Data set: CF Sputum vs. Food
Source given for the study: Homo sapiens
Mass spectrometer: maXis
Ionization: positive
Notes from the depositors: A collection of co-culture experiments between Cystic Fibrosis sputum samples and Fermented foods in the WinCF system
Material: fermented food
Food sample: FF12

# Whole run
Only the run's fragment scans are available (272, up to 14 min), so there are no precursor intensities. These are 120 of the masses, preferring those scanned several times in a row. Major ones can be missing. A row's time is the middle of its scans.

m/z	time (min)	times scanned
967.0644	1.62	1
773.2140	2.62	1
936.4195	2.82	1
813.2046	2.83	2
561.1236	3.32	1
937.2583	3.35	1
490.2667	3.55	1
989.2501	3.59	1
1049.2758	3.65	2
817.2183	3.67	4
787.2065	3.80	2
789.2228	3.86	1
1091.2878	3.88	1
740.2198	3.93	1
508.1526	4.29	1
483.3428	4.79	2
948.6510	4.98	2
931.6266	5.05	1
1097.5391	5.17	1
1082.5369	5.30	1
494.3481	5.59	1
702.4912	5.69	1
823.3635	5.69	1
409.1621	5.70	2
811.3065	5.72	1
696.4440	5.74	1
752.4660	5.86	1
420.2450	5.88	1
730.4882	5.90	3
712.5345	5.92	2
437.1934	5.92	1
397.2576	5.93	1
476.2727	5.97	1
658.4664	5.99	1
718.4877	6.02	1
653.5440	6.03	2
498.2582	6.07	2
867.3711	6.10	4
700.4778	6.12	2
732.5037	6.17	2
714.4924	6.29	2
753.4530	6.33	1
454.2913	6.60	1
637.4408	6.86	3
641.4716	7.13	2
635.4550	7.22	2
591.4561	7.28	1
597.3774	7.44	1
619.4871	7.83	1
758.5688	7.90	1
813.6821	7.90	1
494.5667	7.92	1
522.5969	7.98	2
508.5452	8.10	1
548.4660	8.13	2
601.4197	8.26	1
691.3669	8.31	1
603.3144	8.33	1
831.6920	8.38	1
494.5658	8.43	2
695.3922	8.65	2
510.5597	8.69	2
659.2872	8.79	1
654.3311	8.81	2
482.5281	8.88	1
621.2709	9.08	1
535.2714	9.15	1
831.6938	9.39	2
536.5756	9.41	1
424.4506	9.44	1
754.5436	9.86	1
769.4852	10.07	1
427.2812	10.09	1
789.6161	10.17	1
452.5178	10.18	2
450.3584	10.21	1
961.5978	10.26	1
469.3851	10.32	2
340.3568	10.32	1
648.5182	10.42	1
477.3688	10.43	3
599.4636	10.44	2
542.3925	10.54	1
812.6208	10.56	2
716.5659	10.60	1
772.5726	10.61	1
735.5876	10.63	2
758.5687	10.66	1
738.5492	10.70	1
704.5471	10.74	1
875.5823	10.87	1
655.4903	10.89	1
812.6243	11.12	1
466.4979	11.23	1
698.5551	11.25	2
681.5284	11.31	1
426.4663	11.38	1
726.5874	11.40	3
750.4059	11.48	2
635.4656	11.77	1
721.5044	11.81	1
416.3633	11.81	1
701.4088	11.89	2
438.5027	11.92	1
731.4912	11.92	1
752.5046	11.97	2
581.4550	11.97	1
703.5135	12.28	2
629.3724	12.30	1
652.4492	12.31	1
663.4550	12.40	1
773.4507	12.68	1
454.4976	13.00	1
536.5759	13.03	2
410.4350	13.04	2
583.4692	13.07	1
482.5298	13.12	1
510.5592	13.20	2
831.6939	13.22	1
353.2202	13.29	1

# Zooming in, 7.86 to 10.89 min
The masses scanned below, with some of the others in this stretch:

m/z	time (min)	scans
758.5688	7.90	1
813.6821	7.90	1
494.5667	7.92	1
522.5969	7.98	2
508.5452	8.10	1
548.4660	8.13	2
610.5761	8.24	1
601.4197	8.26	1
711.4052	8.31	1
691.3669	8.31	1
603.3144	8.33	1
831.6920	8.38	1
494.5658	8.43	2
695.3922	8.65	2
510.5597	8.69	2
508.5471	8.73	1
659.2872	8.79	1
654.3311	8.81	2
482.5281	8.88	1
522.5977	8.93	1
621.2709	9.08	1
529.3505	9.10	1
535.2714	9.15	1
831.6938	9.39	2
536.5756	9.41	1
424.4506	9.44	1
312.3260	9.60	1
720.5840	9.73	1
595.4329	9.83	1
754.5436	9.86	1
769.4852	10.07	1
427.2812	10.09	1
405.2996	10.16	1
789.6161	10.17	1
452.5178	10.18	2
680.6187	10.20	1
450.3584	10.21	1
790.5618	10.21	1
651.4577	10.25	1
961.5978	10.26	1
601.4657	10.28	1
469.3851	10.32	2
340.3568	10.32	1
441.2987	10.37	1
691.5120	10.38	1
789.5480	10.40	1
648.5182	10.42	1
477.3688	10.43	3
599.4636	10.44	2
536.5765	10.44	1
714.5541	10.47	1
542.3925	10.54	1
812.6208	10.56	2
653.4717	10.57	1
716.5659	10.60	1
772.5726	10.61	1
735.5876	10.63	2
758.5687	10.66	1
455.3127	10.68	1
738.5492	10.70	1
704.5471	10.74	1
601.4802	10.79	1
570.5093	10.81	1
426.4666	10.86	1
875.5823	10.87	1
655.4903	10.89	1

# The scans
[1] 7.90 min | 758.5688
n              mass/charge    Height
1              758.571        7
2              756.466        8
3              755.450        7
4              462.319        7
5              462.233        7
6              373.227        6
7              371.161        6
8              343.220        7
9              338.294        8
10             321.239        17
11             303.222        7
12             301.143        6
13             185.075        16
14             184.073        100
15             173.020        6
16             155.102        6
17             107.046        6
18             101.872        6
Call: phosphatidylcholine; PC 34:2; C42H80NO8P; [M+H]+.
Annotated peaks:
- m/z 184.073 C5H15NO4P+
- m/z 371.161 C18H28O6P+
- m/z 758.571 C42H81NO8P+ precursor

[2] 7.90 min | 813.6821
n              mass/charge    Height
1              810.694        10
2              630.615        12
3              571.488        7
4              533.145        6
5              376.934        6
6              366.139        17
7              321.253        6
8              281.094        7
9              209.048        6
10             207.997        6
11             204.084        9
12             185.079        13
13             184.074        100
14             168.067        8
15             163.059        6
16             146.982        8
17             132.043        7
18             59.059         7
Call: Probably SM 42:2;O2, C47H93N2O6P, as [M+H]+. Confidence 0.74.
Annotated peaks:
- m/z 184.074 C5H15NO4P+
- m/z 321.253 C19H33N2O2+
- m/z 571.488 C34H68O4P+

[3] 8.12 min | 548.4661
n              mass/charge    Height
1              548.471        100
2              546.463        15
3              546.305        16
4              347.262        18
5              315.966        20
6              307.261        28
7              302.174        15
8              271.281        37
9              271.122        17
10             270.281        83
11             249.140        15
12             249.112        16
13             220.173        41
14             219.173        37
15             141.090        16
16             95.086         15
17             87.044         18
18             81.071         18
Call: Small ions: 95.086 C7H11+, 87.044 C4H7O2+, 81.071 C6H9+. No confident formula. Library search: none.

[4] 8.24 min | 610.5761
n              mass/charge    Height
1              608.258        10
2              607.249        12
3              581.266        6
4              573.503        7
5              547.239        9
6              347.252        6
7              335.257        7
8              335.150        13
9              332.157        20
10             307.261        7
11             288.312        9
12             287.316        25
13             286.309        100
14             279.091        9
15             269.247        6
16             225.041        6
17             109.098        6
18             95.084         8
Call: Best ion formula, uncertain: C38H76NO4+.

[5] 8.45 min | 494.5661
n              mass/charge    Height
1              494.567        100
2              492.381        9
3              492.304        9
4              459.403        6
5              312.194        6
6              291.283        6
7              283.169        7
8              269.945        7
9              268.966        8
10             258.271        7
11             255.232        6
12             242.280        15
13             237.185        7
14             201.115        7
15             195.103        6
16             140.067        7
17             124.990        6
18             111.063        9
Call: Best ion formula, uncertain: C34H72N+. This scan alone may not settle the call.

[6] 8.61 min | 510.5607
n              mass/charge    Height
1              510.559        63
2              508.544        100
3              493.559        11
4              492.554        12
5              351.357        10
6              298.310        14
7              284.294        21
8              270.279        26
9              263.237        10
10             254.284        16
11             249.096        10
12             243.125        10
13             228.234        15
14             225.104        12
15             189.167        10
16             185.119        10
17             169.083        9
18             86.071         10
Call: Best ion formula, uncertain: C34H72NO+.

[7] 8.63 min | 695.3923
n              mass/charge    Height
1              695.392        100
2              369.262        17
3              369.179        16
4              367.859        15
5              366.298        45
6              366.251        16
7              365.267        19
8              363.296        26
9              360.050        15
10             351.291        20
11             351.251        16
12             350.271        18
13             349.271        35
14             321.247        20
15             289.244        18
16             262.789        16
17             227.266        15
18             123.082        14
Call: Best ion formula, uncertain: C39H60KO8+. Another ion of the same compound would help confirm this.

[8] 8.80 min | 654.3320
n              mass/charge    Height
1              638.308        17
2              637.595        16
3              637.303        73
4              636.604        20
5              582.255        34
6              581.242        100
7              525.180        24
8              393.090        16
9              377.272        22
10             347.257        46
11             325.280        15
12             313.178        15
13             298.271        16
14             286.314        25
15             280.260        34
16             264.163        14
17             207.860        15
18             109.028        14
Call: Best ion formula, uncertain: C33H54NO8P2+. This spectrum alone may not be enough to confirm it. Confidence 0.62.
Annotated peaks:
- m/z 109.028 C6H5O2+
- m/z 377.272 C26H35NO+•
- m/z 393.090 C18H21NO5P2+•
- m/z 525.180 C25H35O8P2+
- m/z 581.242 C29H43O8P2+
- m/z 582.255 C29H44O8P2+•
- m/z 637.303 C33H51O8P2+

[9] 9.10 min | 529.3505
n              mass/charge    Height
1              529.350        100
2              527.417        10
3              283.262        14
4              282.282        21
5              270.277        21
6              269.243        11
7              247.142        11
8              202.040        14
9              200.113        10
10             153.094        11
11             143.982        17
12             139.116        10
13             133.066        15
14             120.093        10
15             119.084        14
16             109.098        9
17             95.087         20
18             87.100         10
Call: Best ion formula, uncertain: C30H50NaO6+.

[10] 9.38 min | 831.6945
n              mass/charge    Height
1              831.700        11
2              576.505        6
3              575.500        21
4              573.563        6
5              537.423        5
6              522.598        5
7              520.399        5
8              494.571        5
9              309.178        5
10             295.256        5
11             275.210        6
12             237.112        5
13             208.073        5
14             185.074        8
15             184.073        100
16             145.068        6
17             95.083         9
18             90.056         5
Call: Best ion formula, uncertain: C47H96N2O7P+. Confidence 0.74.
Annotated peaks:
- m/z 90.056 C3H8NO2+
- m/z 184.073 C5H15NO4P+
- m/z 208.073 C7H15NO4P+
- m/z 237.112 C13H17O4+
- m/z 522.598 C36H76N+
- m/z 573.563 C39H73O2+
- m/z 831.700 C47H96N2O7P+ precursor

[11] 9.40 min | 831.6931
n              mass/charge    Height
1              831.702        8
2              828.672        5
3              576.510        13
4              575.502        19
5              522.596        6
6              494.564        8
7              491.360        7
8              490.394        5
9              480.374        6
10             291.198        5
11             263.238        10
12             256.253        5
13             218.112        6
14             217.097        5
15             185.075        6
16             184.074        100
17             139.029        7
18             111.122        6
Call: Best ion formula, uncertain: C47H96N2O7P+. This scan alone may not settle the call. Confidence 0.72.
Annotated peaks:
- m/z 184.074 C5H15NO4P+
- m/z 217.097 C12H13N2O2+
- m/z 263.238 C18H31O+
- m/z 491.360 C25H52N2O5P+
- m/z 522.596 C36H76N+
- m/z 576.510 C33H71NO4P+
- m/z 831.702 C47H96N2O7P+ precursor

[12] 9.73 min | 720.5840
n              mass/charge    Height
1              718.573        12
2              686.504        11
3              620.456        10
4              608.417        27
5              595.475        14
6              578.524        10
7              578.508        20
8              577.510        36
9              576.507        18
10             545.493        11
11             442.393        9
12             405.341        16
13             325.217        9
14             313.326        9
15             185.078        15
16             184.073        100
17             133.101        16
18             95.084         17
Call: No confident formula. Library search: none.

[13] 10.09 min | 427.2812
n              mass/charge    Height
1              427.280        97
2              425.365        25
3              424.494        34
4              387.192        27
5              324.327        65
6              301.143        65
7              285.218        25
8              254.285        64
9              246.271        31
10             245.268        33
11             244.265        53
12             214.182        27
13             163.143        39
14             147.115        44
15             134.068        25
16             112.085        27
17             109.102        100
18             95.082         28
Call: Best ion formula, uncertain: C25H40NaO4+. Another ion of the same compound would help confirm this.

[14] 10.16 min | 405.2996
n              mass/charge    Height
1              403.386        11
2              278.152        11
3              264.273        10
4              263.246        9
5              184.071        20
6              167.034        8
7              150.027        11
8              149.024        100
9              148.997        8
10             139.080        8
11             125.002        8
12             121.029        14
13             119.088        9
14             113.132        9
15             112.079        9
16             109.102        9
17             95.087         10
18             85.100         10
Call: Best ion formula, uncertain: C25H41O4+. Confidence 0.81. Likely class: Benzene and substituted derivatives.
Annotated peaks:
- m/z 113.132 C8H17+
- m/z 121.029 C7H5O2+
- m/z 149.024 C8H5O3+
- m/z 167.034 C8H7O4+
- m/z 278.152 C16H22O4+•

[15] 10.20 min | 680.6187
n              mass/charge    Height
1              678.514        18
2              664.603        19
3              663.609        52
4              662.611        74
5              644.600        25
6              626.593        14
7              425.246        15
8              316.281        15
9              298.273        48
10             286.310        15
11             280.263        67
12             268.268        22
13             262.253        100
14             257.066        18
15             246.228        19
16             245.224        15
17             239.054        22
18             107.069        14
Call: Ion C42H82NO5+, likely [M+H]+ of C42H81NO5; structure open.

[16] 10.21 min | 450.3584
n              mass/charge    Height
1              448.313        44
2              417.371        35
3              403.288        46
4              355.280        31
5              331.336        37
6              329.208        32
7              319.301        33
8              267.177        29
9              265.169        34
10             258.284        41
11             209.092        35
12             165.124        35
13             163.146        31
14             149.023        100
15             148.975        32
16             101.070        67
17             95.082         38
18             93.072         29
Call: Best ion formula, uncertain: C27H48NO4+. Much of the strong signal is not assigned to this ion.

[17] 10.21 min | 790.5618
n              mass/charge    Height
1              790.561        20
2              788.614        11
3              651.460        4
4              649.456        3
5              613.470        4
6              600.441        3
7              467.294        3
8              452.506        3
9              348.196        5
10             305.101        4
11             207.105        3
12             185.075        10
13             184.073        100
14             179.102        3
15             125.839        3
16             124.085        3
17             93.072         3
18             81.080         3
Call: A weak lead: PC 34:2;O2, C42H81NO10P, [M]+. Confidence 0.57.
Annotated peaks:
- m/z 184.073 C5H15NO4P+
- m/z 348.196 C23H26NO2+
- m/z 651.460 C34H68O9P+
- m/z 790.561 C42H81NO10P+ precursor

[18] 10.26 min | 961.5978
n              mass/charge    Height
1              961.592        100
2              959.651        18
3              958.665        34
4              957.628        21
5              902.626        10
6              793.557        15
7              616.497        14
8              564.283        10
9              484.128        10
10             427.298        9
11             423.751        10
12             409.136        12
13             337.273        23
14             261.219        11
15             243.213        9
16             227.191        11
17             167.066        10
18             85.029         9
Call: Small ions: 85.029 C4H5O2+. No confident formula. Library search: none.

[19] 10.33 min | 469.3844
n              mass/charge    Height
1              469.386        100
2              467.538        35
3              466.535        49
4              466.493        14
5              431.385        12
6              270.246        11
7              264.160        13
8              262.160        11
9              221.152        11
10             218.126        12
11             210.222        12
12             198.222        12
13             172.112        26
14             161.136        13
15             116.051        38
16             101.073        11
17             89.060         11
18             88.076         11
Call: Small ions: 172.112 C12H14N+, 89.060 C4H9O2+, 88.076 C4H10NO+. No confident formula. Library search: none.

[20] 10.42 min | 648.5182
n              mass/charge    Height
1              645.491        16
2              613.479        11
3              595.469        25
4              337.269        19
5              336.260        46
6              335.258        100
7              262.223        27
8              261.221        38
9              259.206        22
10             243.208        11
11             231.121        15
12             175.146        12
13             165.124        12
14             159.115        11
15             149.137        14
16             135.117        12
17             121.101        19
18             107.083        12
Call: Best ion formula, uncertain: C39H70NO6+.

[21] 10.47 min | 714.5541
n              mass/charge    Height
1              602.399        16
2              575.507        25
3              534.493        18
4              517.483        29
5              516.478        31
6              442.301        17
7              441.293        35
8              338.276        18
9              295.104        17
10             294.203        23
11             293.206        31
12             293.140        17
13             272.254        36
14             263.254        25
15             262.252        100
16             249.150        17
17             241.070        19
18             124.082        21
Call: Best ion formula, uncertain: C40H76NO9+. This scan alone may not settle the call.

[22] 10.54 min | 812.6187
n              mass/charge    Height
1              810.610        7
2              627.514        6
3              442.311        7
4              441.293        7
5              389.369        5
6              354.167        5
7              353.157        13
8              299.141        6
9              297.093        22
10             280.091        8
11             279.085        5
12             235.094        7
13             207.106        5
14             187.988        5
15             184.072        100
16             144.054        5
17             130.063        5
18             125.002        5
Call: Fragments are those of a phosphatidylcholine. Mass fits PC 38:3, C46H86NO8P, as [M+H]+.
Annotated peaks:
- m/z 299.141 C15H24O4P+
- m/z 354.167 C14H29NO7P+
- m/z 627.514 C37H72O5P+

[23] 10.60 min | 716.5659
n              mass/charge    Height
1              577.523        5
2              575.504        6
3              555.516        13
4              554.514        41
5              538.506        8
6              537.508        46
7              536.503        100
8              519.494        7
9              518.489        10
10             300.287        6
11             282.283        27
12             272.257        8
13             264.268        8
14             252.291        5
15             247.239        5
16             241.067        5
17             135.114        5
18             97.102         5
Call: Ion C40H78NO9+, likely [M+H]+ of C40H77NO9; structure open. Confidence 0.96. Likely class: Sphingolipids.
Annotated peaks:
- m/z 97.102 C7H13+
- m/z 264.268 C18H34N+
- m/z 519.494 C38H63+
- m/z 536.503 C34H66NO3+
- m/z 554.514 C34H68NO4+
- m/z 575.504 C37H67O4+

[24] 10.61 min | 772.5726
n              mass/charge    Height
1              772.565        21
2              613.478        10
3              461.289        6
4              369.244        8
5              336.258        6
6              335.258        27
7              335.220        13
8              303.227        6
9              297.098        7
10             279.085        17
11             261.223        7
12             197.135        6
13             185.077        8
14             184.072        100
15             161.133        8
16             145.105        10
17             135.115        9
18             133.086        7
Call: Small ions: 161.133 C12H17+. No confident formula. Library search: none.

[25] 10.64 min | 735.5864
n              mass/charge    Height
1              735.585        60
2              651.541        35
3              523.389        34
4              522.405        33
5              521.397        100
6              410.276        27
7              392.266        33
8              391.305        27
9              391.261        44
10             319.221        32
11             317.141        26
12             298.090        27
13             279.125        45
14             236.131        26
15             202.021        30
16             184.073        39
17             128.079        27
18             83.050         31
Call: Small ions: 83.050 C5H7O+. No confident formula. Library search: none.

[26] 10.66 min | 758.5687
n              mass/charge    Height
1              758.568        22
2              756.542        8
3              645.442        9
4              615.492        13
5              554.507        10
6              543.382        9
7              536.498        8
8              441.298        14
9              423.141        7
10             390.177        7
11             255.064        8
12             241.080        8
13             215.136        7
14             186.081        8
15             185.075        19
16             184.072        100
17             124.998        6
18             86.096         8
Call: Lipid: PC 34:2 (C42H80NO8P, [M+H]+). Only the total of carbons and double bonds is known.
Annotated peaks:
- m/z 86.096 C5H12N+
- m/z 255.064 C8H16O7P+
- m/z 441.298 C21H46O7P+
- m/z 543.382 C30H56O6P+
- m/z 615.492 C39H68O3P+
- m/z 758.568 C42H81NO8P+ precursor

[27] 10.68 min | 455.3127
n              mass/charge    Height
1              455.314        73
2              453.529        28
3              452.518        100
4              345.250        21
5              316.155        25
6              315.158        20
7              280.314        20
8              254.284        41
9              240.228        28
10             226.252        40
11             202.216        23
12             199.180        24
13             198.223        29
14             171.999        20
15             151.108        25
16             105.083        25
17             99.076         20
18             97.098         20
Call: Small ions: 151.108 C5H15N2O3+. No confident formula. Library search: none.

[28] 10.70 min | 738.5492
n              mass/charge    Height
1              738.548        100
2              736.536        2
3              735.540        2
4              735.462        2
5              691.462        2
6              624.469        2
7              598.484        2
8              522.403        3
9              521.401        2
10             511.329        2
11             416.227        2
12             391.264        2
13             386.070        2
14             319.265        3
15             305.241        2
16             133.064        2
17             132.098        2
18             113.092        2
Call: Best ion formula, uncertain: C40H77NNaO9+. Another ion of the same compound would help confirm this.

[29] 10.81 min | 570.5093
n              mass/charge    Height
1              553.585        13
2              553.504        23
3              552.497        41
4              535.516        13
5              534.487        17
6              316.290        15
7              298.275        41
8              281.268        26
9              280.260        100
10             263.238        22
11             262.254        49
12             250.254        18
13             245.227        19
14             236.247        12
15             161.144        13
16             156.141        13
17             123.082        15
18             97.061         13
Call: Best ion formula, uncertain: C34H68NO5+. Much of the strong signal is not assigned to this ion.

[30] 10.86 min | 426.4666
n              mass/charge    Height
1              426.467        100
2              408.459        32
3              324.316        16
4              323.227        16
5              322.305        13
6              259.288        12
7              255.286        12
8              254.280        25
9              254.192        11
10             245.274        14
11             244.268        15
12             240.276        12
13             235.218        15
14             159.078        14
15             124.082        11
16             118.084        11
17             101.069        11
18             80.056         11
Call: Best ion formula, uncertain: C28H60NO+. Much of the strong signal is not assigned to this ion.

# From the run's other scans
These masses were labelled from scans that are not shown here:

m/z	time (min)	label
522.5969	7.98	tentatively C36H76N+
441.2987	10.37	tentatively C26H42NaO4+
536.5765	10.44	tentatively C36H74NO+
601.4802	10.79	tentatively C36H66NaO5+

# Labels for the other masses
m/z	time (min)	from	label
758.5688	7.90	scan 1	PC 34:2, C42H80NO8P [M+H]+
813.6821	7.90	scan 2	likely SM 42:2;O2, C47H93N2O6P [M+H]+
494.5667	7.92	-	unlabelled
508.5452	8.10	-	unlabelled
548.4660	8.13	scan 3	unlabelled
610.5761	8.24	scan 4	tentatively C38H76NO4+
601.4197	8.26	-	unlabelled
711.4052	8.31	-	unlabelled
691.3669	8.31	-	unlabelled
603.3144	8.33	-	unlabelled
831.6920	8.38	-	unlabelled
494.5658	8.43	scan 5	tentatively C34H72N+
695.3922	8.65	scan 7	tentatively C39H60KO8+
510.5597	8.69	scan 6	tentatively C34H72NO+
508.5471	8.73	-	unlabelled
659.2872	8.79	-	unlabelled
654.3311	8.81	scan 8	tentatively C33H54NO8P2+
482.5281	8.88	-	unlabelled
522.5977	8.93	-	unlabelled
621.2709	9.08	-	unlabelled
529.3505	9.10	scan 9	tentatively C30H50NaO6+
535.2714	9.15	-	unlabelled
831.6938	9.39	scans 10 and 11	tentatively C47H96N2O7P+
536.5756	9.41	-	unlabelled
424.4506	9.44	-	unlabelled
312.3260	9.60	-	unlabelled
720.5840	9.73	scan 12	unlabelled
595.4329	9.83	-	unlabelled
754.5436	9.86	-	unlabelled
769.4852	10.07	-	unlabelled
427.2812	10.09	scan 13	tentatively C25H40NaO4+
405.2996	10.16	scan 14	tentatively C25H41O4+
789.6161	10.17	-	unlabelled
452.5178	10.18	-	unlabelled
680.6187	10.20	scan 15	probably C42H81NO5 [M+H]+
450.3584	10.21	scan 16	tentatively C27H48NO4+ (the spectrum may be mixed)
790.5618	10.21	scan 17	tentatively PC 34:2;O2, C42H81NO10P [M]+
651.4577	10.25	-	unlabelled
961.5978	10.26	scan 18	unlabelled
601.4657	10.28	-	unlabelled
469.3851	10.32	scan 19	unlabelled
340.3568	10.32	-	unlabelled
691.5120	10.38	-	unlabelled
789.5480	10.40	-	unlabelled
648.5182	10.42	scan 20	tentatively C39H70NO6+
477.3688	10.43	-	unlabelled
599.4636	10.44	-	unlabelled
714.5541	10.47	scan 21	tentatively C40H76NO9+
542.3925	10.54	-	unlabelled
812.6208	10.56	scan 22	PC 38:3, C46H86NO8P [M+H]+
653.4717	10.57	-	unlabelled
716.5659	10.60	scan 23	probably C40H77NO9 [M+H]+
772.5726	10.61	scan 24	unlabelled
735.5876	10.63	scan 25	unlabelled
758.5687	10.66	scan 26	PC 34:2, C42H80NO8P [M+H]+
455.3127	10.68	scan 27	unlabelled
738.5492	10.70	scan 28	tentatively C40H77NNaO9+
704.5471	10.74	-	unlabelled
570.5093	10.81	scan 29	tentatively C34H68NO5+ (the spectrum may be mixed)
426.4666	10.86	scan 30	tentatively C28H60NO+ (the spectrum may be mixed)
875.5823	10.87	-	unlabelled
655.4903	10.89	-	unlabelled